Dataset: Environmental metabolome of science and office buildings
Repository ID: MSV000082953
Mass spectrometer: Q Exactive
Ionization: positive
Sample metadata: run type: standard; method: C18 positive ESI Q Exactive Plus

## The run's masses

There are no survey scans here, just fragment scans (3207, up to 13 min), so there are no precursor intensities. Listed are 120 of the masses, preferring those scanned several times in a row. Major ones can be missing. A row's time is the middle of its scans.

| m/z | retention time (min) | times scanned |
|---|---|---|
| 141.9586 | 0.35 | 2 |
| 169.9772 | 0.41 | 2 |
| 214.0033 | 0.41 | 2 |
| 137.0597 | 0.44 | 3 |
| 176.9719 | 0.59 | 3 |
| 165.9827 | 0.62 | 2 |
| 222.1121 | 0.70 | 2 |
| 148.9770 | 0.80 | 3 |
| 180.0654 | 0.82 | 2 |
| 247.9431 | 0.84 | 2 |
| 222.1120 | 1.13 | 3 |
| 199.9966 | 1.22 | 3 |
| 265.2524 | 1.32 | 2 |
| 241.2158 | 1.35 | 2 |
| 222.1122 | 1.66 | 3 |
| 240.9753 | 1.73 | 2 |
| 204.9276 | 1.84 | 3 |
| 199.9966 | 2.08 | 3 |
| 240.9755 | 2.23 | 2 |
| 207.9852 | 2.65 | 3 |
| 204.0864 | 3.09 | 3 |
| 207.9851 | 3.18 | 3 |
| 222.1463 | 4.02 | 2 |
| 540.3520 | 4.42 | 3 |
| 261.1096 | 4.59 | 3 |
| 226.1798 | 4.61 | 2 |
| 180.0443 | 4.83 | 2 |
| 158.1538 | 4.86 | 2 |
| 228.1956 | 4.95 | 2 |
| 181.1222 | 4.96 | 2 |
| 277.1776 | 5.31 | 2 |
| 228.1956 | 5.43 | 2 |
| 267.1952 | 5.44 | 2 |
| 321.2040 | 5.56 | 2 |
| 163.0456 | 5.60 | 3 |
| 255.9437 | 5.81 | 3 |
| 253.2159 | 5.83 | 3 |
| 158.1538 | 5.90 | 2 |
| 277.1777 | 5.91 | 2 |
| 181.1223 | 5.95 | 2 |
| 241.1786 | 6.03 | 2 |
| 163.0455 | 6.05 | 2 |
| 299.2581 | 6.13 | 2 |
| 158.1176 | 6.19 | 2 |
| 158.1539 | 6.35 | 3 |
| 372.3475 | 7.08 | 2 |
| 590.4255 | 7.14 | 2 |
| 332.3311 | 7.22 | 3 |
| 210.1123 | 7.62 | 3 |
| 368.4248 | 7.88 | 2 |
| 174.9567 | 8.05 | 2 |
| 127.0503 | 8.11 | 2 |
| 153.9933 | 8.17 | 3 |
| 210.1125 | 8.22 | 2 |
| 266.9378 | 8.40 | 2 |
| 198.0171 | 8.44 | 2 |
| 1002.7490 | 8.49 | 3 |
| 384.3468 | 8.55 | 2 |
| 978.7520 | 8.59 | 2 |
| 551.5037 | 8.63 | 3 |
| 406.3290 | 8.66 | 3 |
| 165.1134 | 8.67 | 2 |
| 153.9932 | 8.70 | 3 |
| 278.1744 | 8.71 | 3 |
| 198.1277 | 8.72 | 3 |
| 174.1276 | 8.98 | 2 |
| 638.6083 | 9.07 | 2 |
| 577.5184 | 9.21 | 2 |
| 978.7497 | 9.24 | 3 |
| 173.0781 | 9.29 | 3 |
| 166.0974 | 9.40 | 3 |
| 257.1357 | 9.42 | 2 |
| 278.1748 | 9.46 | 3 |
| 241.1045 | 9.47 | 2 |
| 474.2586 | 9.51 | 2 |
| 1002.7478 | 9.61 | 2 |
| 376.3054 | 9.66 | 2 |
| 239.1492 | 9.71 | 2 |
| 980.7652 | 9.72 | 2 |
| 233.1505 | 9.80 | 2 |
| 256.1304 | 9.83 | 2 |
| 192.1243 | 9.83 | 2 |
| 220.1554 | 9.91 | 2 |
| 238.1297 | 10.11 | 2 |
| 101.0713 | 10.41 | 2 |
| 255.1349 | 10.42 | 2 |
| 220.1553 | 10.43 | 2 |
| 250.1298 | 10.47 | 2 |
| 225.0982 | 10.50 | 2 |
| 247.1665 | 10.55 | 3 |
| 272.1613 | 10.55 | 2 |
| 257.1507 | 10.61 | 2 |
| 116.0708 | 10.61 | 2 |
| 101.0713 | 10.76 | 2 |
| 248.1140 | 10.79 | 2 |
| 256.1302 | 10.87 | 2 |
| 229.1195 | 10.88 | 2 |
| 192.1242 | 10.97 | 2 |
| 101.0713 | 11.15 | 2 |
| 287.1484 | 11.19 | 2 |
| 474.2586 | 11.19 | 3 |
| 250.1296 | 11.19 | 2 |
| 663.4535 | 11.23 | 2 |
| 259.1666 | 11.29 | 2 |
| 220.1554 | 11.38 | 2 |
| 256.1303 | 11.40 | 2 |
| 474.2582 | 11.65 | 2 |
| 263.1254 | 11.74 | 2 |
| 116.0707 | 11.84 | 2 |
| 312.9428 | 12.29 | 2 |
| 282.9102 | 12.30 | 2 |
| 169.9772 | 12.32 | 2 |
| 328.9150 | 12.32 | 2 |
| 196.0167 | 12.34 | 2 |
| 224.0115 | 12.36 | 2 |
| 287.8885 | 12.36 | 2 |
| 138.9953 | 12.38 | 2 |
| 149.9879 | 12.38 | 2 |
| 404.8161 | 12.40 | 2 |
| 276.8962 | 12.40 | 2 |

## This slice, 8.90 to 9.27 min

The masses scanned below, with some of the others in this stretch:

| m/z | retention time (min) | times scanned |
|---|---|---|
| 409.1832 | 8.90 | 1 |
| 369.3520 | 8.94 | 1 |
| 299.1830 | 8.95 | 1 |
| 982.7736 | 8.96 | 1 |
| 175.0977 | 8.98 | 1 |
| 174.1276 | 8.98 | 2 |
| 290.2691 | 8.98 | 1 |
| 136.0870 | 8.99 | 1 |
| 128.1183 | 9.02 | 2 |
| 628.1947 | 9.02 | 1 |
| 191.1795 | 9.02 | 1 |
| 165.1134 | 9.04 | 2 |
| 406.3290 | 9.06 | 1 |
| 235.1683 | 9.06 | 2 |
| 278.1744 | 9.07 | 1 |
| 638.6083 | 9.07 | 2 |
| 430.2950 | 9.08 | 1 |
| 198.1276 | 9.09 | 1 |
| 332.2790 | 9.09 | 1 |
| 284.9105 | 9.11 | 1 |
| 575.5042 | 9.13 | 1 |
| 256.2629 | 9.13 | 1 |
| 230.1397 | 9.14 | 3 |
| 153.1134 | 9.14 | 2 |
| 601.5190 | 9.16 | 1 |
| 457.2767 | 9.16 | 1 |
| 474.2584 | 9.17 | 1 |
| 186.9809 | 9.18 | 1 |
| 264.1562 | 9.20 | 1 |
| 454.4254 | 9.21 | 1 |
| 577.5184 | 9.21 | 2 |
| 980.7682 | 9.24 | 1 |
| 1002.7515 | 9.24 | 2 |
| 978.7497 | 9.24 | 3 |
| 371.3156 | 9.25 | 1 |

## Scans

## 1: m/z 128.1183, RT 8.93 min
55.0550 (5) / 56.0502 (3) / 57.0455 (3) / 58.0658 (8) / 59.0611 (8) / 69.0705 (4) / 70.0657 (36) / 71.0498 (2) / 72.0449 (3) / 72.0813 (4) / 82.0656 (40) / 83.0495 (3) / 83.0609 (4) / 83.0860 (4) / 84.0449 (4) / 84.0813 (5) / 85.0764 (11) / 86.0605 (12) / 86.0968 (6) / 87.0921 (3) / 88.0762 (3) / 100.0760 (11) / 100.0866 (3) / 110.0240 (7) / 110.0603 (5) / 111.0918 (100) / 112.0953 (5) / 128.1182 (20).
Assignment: Composition C6H14N3+; not identified further. Confidence 1.00.
Peaks: 128.1182 C6H14N3+ (precursor) | 111.0918 C6H11N2+ (loss of NH3) | 86.0968 C5H12N+ (loss of CH2N2) | 85.0764 C4H9N2+ (loss of C2H5N) | 84.0813 C5H10N+ (loss of CH4N2) | 82.0656 C5H8N+ (loss of CH6N2) | 70.0657 C4H8N+ (loss of C2H6N2) | 69.0705 C5H9+ (loss of CH5N3) | 59.0611 C2H7N2+ (loss of C4H7N) | 58.0658 C3H8N+ (loss of C3H6N2) | 55.0550 C4H7+ (loss of C2H7N3)

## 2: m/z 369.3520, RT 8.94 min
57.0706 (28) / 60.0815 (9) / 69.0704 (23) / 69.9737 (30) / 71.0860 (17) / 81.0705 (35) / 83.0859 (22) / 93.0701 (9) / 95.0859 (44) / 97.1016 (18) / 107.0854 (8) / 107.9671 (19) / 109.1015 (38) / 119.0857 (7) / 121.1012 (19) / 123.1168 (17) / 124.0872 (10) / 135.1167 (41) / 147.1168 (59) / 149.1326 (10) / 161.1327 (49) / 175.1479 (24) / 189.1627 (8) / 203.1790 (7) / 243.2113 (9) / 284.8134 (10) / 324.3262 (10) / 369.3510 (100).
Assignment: Composition C27H45+; not identified further. Confidence 1.00. Likely class: Steroids and steroid derivatives.
Peaks: 369.3510 C27H45+ (precursor) | 243.2113 C18H27+ | 203.1790 C15H23+ | 175.1479 C13H19+ | 161.1327 C12H17+ | 149.1326 C11H17+ | 147.1168 C11H15+ | 135.1167 C10H15+ | 123.1168 C9H15+ | 121.1012 C9H13+ | 119.0857 C9H11+ | 109.1015 C8H13+ | 107.0854 C8H11+ | 97.1016 C7H13+ | 95.0859 C7H11+ | 93.0701 C7H9+ | 83.0859 C6H11+ | 81.0705 C6H9+ | 71.0860 C5H11+ | 69.0704 C5H9+ | 57.0706 C4H9+

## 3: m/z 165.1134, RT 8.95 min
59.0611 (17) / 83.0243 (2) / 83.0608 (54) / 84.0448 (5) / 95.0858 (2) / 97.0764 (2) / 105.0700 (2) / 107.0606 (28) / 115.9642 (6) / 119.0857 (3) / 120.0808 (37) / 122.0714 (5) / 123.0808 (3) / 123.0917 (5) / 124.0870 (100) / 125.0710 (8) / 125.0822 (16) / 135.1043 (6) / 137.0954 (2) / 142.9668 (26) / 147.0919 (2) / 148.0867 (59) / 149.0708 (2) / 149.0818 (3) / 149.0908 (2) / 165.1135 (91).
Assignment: Composition C8H13N4+; not identified further. Confidence 1.00.
Peaks: 165.1135 C8H13N4+ (precursor) | 148.0867 C8H10N3+ (loss of NH3) | 125.0822 C5H9N4+ (loss of C3H4) | 124.0870 C6H10N3+ (loss of C2H3N) | 123.0917 C7H11N2+ (loss of CH2N2) | 122.0714 C6H8N3+ (loss of C2H5N) | 107.0606 C6H7N2+ (loss of C2H6N2) | 83.0608 C4H7N2+ (loss of C4H6N2) | 59.0611 C2H7N2+

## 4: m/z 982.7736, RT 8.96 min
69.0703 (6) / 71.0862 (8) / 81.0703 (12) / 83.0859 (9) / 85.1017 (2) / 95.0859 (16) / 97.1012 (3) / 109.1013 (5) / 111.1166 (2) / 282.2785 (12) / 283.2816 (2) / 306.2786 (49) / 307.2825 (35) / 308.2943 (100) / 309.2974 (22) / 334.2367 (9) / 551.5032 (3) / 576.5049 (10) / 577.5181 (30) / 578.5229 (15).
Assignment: Small ions: 109.1013 C8H13+, 95.0859 C7H11+, 83.0859 C6H11+, 81.0703 C6H9+, 71.0862 C5H11+, 69.0703 C5H9+.

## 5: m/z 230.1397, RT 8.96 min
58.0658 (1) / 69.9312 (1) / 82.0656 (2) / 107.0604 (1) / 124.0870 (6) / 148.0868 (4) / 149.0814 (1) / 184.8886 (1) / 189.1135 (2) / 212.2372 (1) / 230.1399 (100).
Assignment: Ion formula probably C12H16N5+. Confidence 0.67.
Peaks: 230.1399 C12H16N5+ (precursor) | 189.1135 C10H13N4+ (loss of C2H3N) | 149.0814 C7H9N4+ (loss of C5H7N) | 148.0868 C8H10N3+ (loss of C4H6N2) | 124.0870 C6H10N3+ | 107.0604 C6H7N2+ | 82.0656 C5H8N+ | 58.0658 C3H8N+

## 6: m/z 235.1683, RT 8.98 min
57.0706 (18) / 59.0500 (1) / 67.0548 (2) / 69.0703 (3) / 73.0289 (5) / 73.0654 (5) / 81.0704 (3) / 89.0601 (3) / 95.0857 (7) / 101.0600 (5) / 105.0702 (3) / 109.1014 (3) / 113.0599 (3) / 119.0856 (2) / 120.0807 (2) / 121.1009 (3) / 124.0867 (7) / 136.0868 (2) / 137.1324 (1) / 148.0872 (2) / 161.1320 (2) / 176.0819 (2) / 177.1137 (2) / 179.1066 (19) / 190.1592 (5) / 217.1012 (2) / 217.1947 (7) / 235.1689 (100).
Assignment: C15H23O2+; most likely C15H22O2 as [M+H]+. No structure assigned. Confidence 0.91.
Candidates for C15H22O2 [M+H]+, with the chance of each: 0.15 3,5-Ditert-butyl-4-hydroxybenzaldehyde, CC(C)(C)c1cc(C=O)cc(C(C)(C)C)c1O | 0.04 3,5-Di-tert-butylbenzoic acid, CC(C)(C)c1cc(C(=O)O)cc(C(C)(C)C)c1 | 0.81 other
Peaks: 235.1689 C15H23O2+ (precursor) | 179.1066 C11H15O2+ (loss of C4H8) | 161.1320 C12H17+ (loss of C3H6O2) | 137.1324 C10H17+ (loss of C5H6O2) | 121.1009 C9H13+ | 119.0856 C9H11+ | 113.0599 C6H9O2+ | 109.1014 C8H13+ | 105.0702 C8H9+ | 101.0600 C5H9O2+ | 95.0857 C7H11+ | 81.0704 C6H9+ | 73.0654 C4H9O+ | 73.0289 C3H5O2+ | 69.0703 C5H9+ | 67.0548 C5H7+ | 59.0500 C3H7O+ | 57.0706 C4H9+

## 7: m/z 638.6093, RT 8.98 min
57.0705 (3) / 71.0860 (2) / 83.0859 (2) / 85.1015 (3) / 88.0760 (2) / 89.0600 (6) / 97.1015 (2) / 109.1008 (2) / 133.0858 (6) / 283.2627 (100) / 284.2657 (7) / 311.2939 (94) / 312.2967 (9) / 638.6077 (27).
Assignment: Composition C40H80NO4+; not identified further. Confidence 0.95.
Peaks: 638.6077 C40H80NO4+ (precursor) | 311.2939 C20H39O2+ | 283.2627 C18H35O2+

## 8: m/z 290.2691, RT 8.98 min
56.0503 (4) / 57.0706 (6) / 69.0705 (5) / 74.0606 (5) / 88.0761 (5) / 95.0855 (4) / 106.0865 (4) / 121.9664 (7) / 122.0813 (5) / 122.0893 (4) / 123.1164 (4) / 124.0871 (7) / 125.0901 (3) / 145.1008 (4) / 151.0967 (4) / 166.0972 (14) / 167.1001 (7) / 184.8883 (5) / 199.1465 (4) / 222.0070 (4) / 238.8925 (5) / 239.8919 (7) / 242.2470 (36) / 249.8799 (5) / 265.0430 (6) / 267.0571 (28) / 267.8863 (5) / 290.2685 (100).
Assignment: Ion formula probably C16H36NO3+.

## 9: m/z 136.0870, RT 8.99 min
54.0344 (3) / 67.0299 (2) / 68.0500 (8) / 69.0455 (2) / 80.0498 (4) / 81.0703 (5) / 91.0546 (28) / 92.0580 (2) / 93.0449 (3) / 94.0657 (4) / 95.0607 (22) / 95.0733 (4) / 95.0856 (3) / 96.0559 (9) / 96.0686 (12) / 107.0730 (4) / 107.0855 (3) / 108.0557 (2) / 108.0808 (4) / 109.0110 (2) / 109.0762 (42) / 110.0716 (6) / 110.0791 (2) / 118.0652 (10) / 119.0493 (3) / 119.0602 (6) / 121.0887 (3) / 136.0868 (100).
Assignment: Composition C7H10N3+; not identified further. Confidence 0.98.
Peaks: 136.0868 C7H10N3+ (precursor) | 119.0602 C7H7N2+ (loss of NH3) | 110.0716 C5H8N3+ (loss of C2H2) | 109.0762 C6H9N2+ (loss of HCN) | 96.0559 C4H6N3+ (loss of C3H4) | 95.0607 C5H7N2+ (loss of C2H3N) | 94.0657 C6H8N+ (loss of CH2N2) | 93.0449 C5H5N2+ (loss of C2H5N) | 81.0703 C6H9+ (loss of CHN3) | 80.0498 C5H6N+ (loss of C2H4N2) | 68.0500 C4H6N+ (loss of C3H4N2) | 67.0299 C3H3N2+ (loss of C4H7N) | 54.0344 C3H4N+ (loss of C4H6N2)

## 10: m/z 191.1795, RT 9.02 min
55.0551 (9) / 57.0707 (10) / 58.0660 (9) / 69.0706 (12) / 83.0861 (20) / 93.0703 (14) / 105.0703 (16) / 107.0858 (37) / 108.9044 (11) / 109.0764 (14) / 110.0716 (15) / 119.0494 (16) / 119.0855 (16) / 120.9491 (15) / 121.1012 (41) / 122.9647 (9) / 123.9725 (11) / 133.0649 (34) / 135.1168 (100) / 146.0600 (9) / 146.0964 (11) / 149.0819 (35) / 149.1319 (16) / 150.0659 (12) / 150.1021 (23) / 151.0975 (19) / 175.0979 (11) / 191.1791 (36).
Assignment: Composition C14H23+; not identified further. Confidence 0.92.
Candidates for C14H22 [M+H]+, with the chance of each: 0.14 3,5,7-Trimethyl-2E,4E,6E,8E-undecatetraene, CC=C(C)C=C(C)C=C(C)C=CCC | 0.86 other
Peaks: 191.1791 C14H23+ (precursor) | 149.1319 C11H17+ (loss of C3H6) | 135.1168 C10H15+ (loss of C4H8) | 121.1012 C9H13+ (loss of C5H10) | 119.0855 C9H11+ (loss of C5H12) | 107.0858 C8H11+ (loss of C6H12) | 105.0703 C8H9+ (loss of C6H14) | 93.0703 C7H9+ (loss of C7H14) | 83.0861 C6H11+ | 69.0706 C5H9+ | 57.0707 C4H9+ | 55.0551 C4H7+

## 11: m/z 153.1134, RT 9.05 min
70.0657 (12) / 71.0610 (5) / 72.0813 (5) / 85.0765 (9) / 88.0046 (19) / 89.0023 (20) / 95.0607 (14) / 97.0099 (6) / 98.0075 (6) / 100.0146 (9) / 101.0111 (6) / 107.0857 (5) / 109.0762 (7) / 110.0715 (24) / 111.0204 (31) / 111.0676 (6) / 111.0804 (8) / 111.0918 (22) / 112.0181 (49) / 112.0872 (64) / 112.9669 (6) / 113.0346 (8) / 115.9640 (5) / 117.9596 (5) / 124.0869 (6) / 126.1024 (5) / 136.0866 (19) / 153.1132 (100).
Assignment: Composition C7H13N4+; not identified further. Confidence 0.97.
Peaks: 153.1132 C7H13N4+ (precursor) | 136.0866 C7H10N3+ (loss of NH3) | 126.1024 C6H12N3+ (loss of HCN) | 124.0869 C6H10N3+ (loss of CH3N) | 112.0872 C5H10N3+ (loss of C2H3N) | 111.0918 C6H11N2+ (loss of CH2N2) | 111.0676 C4H7N4+ (loss of C3H6) | 110.0715 C5H8N3+ (loss of C2H5N) | 109.0762 C6H9N2+ (loss of CH4N2) | 95.0607 C5H7N2+ (loss of C2H6N2) | 85.0765 C4H9N2+ (loss of C3H4N2) | 72.0813 C4H10N+ (loss of C3H3N3) | 71.0610 C3H7N2+ (loss of C4H6N2) | 70.0657 C4H8N+ (loss of C3H5N3)

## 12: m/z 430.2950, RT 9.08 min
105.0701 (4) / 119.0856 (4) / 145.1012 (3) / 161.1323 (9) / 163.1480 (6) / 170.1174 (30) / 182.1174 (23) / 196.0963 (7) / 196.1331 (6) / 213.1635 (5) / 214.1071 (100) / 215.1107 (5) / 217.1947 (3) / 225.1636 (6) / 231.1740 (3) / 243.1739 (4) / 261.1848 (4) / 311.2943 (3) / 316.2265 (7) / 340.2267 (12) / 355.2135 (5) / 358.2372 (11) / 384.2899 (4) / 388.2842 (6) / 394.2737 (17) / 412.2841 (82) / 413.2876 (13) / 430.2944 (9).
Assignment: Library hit: CCC(C)c1c(O)c(C(=O)C2C3C(C)CC(C)CC3C=CC2C2(C)OC2C)c(O)n1C; C26H39NO4; [M+H]+.
Peaks: 430.2944 C26H40NO4+ (precursor) | 412.2841 C26H38NO3+ (loss of H2O) | 394.2737 C26H36NO2+ (loss of 2 H2O) | 388.2842 C24H38NO3+ (loss of C2H2O) | 384.2899 C25H38NO2+ (loss of CH2O2) | 358.2372 C22H32NO3+ (loss of C4H8O) | 340.2267 C22H30NO2+ (loss of C4H10O2) | 316.2265 C20H30NO2+ | 261.1848 C17H25O2+ | 243.1739 C17H23O+ | 231.1740 C16H23O+ | 225.1636 C17H21+ | 217.1947 C16H25+ | 214.1071 C10H16NO4+ | 213.1635 C16H21+ | 196.1331 C11H18NO2+ | 196.0963 C10H14NO3+ | 182.1174 C10H16NO2+ | 170.1174 C9H16NO2+ | 163.1480 C12H19+ | 161.1323 C12H17+ | 145.1012 C11H13+ | 119.0856 C9H11+ | 105.0701 C8H9+

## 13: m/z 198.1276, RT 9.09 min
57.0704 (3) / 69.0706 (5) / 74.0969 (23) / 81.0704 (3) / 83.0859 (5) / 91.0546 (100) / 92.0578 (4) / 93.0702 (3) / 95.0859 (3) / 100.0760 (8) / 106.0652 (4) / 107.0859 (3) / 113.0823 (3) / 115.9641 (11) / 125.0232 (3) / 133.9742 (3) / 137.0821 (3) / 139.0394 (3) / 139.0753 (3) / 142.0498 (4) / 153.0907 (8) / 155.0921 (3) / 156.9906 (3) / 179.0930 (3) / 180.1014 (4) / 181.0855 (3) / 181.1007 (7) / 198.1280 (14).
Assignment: Composition C14H16N+; not identified further. Confidence 1.00.
Peaks: 198.1280 C14H16N+ (precursor) | 181.1007 C14H13+ (loss of NH3) | 91.0546 C7H7+ | 83.0859 C6H11+ | 69.0706 C5H9+

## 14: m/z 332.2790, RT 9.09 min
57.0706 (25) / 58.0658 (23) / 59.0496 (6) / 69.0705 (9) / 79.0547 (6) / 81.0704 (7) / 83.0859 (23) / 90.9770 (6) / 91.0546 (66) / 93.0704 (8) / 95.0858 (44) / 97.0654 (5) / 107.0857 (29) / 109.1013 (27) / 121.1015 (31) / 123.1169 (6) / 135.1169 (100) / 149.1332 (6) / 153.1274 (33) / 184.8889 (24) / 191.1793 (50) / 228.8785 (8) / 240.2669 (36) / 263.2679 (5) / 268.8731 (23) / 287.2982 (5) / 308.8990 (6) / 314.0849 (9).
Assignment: Composition C18H38NO4+; not identified further. Confidence 0.93.
Peaks: 153.1274 C10H17O+ | 149.1332 C11H17+ | 135.1169 C10H15+ | 123.1169 C9H15+ | 121.1015 C9H13+ | 109.1013 C8H13+ | 107.0857 C8H11+ | 97.0654 C6H9O+ | 95.0858 C7H11+ | 93.0704 C7H9+ | 91.0546 C7H7+ | 83.0859 C6H11+ | 81.0704 C6H9+ | 79.0547 C6H7+ | 69.0705 C5H9+ | 59.0496 C3H7O+ | 57.0706 C4H9+

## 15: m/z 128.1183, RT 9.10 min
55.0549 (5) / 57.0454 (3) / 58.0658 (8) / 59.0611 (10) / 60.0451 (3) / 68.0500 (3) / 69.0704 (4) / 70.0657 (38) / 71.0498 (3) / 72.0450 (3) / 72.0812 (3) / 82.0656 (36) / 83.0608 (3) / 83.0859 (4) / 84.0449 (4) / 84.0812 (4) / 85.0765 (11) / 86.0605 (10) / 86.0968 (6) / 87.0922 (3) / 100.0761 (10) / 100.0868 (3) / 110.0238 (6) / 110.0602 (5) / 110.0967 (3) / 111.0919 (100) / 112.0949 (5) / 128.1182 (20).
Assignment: Composition C6H14N3+; not identified further. Confidence 1.00.
Peaks: 128.1182 C6H14N3+ (precursor) | 111.0919 C6H11N2+ (loss of NH3) | 86.0968 C5H12N+ (loss of CH2N2) | 85.0765 C4H9N2+ (loss of C2H5N) | 84.0812 C5H10N+ (loss of CH4N2) | 82.0656 C5H8N+ (loss of CH6N2) | 70.0657 C4H8N+ (loss of C2H6N2) | 59.0611 C2H7N2+ (loss of C4H7N) | 58.0658 C3H8N+ (loss of C3H6N2) | 55.0549 C4H7+ (loss of C2H7N3)

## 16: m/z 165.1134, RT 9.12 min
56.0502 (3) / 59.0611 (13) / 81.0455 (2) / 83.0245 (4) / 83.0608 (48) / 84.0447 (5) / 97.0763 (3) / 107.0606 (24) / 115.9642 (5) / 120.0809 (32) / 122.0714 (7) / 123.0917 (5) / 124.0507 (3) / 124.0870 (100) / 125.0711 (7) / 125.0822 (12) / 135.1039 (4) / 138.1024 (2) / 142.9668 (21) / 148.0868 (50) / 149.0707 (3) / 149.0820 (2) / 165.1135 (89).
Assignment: Composition C8H13N4+; not identified further. Confidence 1.00.
Peaks: 165.1135 C8H13N4+ (precursor) | 148.0868 C8H10N3+ (loss of NH3) | 125.0822 C5H9N4+ (loss of C3H4) | 124.0870 C6H10N3+ (loss of C2H3N) | 123.0917 C7H11N2+ (loss of CH2N2) | 122.0714 C6H8N3+ (loss of C2H5N) | 107.0606 C6H7N2+ (loss of C2H6N2) | 83.0608 C4H7N2+ (loss of C4H6N2) | 59.0611 C2H7N2+

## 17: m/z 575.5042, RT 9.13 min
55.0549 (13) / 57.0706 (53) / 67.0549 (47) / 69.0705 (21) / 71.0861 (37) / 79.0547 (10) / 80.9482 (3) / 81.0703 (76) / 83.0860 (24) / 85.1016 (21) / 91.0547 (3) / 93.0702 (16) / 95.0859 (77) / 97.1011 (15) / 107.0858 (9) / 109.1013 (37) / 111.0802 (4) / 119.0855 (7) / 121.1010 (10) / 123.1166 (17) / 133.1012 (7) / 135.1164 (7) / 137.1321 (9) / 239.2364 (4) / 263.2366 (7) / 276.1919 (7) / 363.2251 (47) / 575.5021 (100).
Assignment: C37H67O4+; most likely C37H68O5 as [M+H-H2O]+. No structure assigned. Confidence 0.94. Likely class: Glycerolipids.
Peaks: 575.5021 C37H67O4+ (precursor) | 263.2366 C18H31O+ | 239.2364 C16H31O+ | 137.1321 C10H17+ | 135.1164 C10H15+ | 133.1012 C10H13+ | 123.1166 C9H15+ | 121.1010 C9H13+ | 119.0855 C9H11+ | 111.0802 C7H11O+ | 109.1013 C8H13+ | 107.0858 C8H11+ | 97.1011 C7H13+ | 95.0859 C7H11+ | 93.0702 C7H9+ | 91.0547 C7H7+ | 85.1016 C6H13+ | 83.0860 C6H11+ | 81.0703 C6H9+ | 79.0547 C6H7+ | 71.0861 C5H11+ | 69.0705 C5H9+ | 67.0549 C5H7+ | 57.0706 C4H9+ | 55.0549 C4H7+

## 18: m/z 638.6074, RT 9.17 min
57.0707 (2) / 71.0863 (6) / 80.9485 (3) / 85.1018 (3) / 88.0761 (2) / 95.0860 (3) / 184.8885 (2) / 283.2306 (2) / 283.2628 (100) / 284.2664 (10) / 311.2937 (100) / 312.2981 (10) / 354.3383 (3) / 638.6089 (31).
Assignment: Composition C40H80NO4+; not identified further. Confidence 0.95.
Peaks: 638.6089 C40H80NO4+ (precursor) | 311.2937 C20H39O2+ | 283.2628 C18H35O2+ | 71.0863 C5H11+

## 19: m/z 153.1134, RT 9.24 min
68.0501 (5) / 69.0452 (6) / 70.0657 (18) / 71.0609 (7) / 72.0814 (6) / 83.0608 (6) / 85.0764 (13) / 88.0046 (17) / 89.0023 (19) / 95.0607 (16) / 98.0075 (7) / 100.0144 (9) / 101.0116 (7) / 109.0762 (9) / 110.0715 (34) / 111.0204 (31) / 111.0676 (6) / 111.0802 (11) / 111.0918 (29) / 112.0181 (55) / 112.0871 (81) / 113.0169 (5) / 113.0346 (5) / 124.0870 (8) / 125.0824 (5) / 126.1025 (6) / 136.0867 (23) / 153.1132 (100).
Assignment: Composition C7H13N4+; not identified further. Confidence 0.97.
Peaks: 153.1132 C7H13N4+ (precursor) | 136.0867 C7H10N3+ (loss of NH3) | 126.1025 C6H12N3+ (loss of HCN) | 125.0824 C5H9N4+ (loss of C2H4) | 124.0870 C6H10N3+ (loss of CH3N) | 112.0871 C5H10N3+ (loss of C2H3N) | 111.0918 C6H11N2+ (loss of CH2N2) | 111.0676 C4H7N4+ (loss of C3H6) | 110.0715 C5H8N3+ (loss of C2H5N) | 109.0762 C6H9N2+ (loss of CH4N2) | 95.0607 C5H7N2+ (loss of C2H6N2) | 85.0764 C4H9N2+ (loss of C3H4N2) | 83.0608 C4H7N2+ (loss of C3H6N2) | 72.0814 C4H10N+ (loss of C3H3N3) | 71.0609 C3H7N2+ (loss of C4H6N2) | 70.0657 C4H8N+ (loss of C3H5N3) | 69.0452 C3H5N2+ (loss of C4H8N2) | 68.0501 C4H6N+ (loss of C3H7N3)

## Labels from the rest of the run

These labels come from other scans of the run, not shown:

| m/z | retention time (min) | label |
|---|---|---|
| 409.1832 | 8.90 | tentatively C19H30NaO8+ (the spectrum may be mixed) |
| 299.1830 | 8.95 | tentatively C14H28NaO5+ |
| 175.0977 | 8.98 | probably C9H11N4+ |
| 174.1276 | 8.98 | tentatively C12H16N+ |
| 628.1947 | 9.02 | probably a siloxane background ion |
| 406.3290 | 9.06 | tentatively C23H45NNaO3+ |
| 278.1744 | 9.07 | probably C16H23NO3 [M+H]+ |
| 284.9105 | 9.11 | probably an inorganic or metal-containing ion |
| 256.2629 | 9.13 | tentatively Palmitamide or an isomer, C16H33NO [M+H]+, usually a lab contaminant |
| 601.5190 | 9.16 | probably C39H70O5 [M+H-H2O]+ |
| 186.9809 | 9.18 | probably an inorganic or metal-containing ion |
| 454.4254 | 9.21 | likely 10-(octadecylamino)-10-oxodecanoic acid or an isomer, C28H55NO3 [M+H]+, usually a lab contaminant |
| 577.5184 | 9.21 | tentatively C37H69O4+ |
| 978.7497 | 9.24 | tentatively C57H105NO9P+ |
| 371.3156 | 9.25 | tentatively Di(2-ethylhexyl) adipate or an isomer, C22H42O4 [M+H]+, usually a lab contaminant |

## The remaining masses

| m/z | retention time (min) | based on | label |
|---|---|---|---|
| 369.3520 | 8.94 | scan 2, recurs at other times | C27H45+ (perhaps background, or a peak's tail) |
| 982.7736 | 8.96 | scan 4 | unlabelled |
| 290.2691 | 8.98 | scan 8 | tentatively C16H36NO3+ |
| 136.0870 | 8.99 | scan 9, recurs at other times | C7H10N3+ (perhaps background, or a peak's tail) |
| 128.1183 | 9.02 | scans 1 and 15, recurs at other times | C6H14N3+ (perhaps background, or a peak's tail) |
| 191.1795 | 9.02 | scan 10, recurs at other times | C14H23+ (perhaps background, or a peak's tail) |
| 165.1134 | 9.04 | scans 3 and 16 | C8H13N4+ |
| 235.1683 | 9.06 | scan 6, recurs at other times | probably C15H22O2 [M+H]+ (perhaps background, or a peak's tail) |
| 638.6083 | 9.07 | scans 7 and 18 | C40H80NO4+ |
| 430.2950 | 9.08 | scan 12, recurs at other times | putatively CCC(C)c1c(O)c(C(=O)C2C3C(C)CC(C)CC3C=CC2C2(C)OC2C)c(O)n1C, C26H39NO4 [M+H]+ (perhaps background, or a peak's tail) |
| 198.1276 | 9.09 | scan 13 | C14H16N+ |
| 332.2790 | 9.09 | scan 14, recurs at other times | C18H38NO4+ (perhaps background, or a peak's tail) |
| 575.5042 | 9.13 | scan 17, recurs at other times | probably C37H68O5 [M+H-H2O]+ (perhaps background, or a peak's tail) |
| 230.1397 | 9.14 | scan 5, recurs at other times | tentatively C12H16N5+ (perhaps background, or a peak's tail) |
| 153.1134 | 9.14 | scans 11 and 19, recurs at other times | C7H13N4+ (perhaps background, or a peak's tail) |
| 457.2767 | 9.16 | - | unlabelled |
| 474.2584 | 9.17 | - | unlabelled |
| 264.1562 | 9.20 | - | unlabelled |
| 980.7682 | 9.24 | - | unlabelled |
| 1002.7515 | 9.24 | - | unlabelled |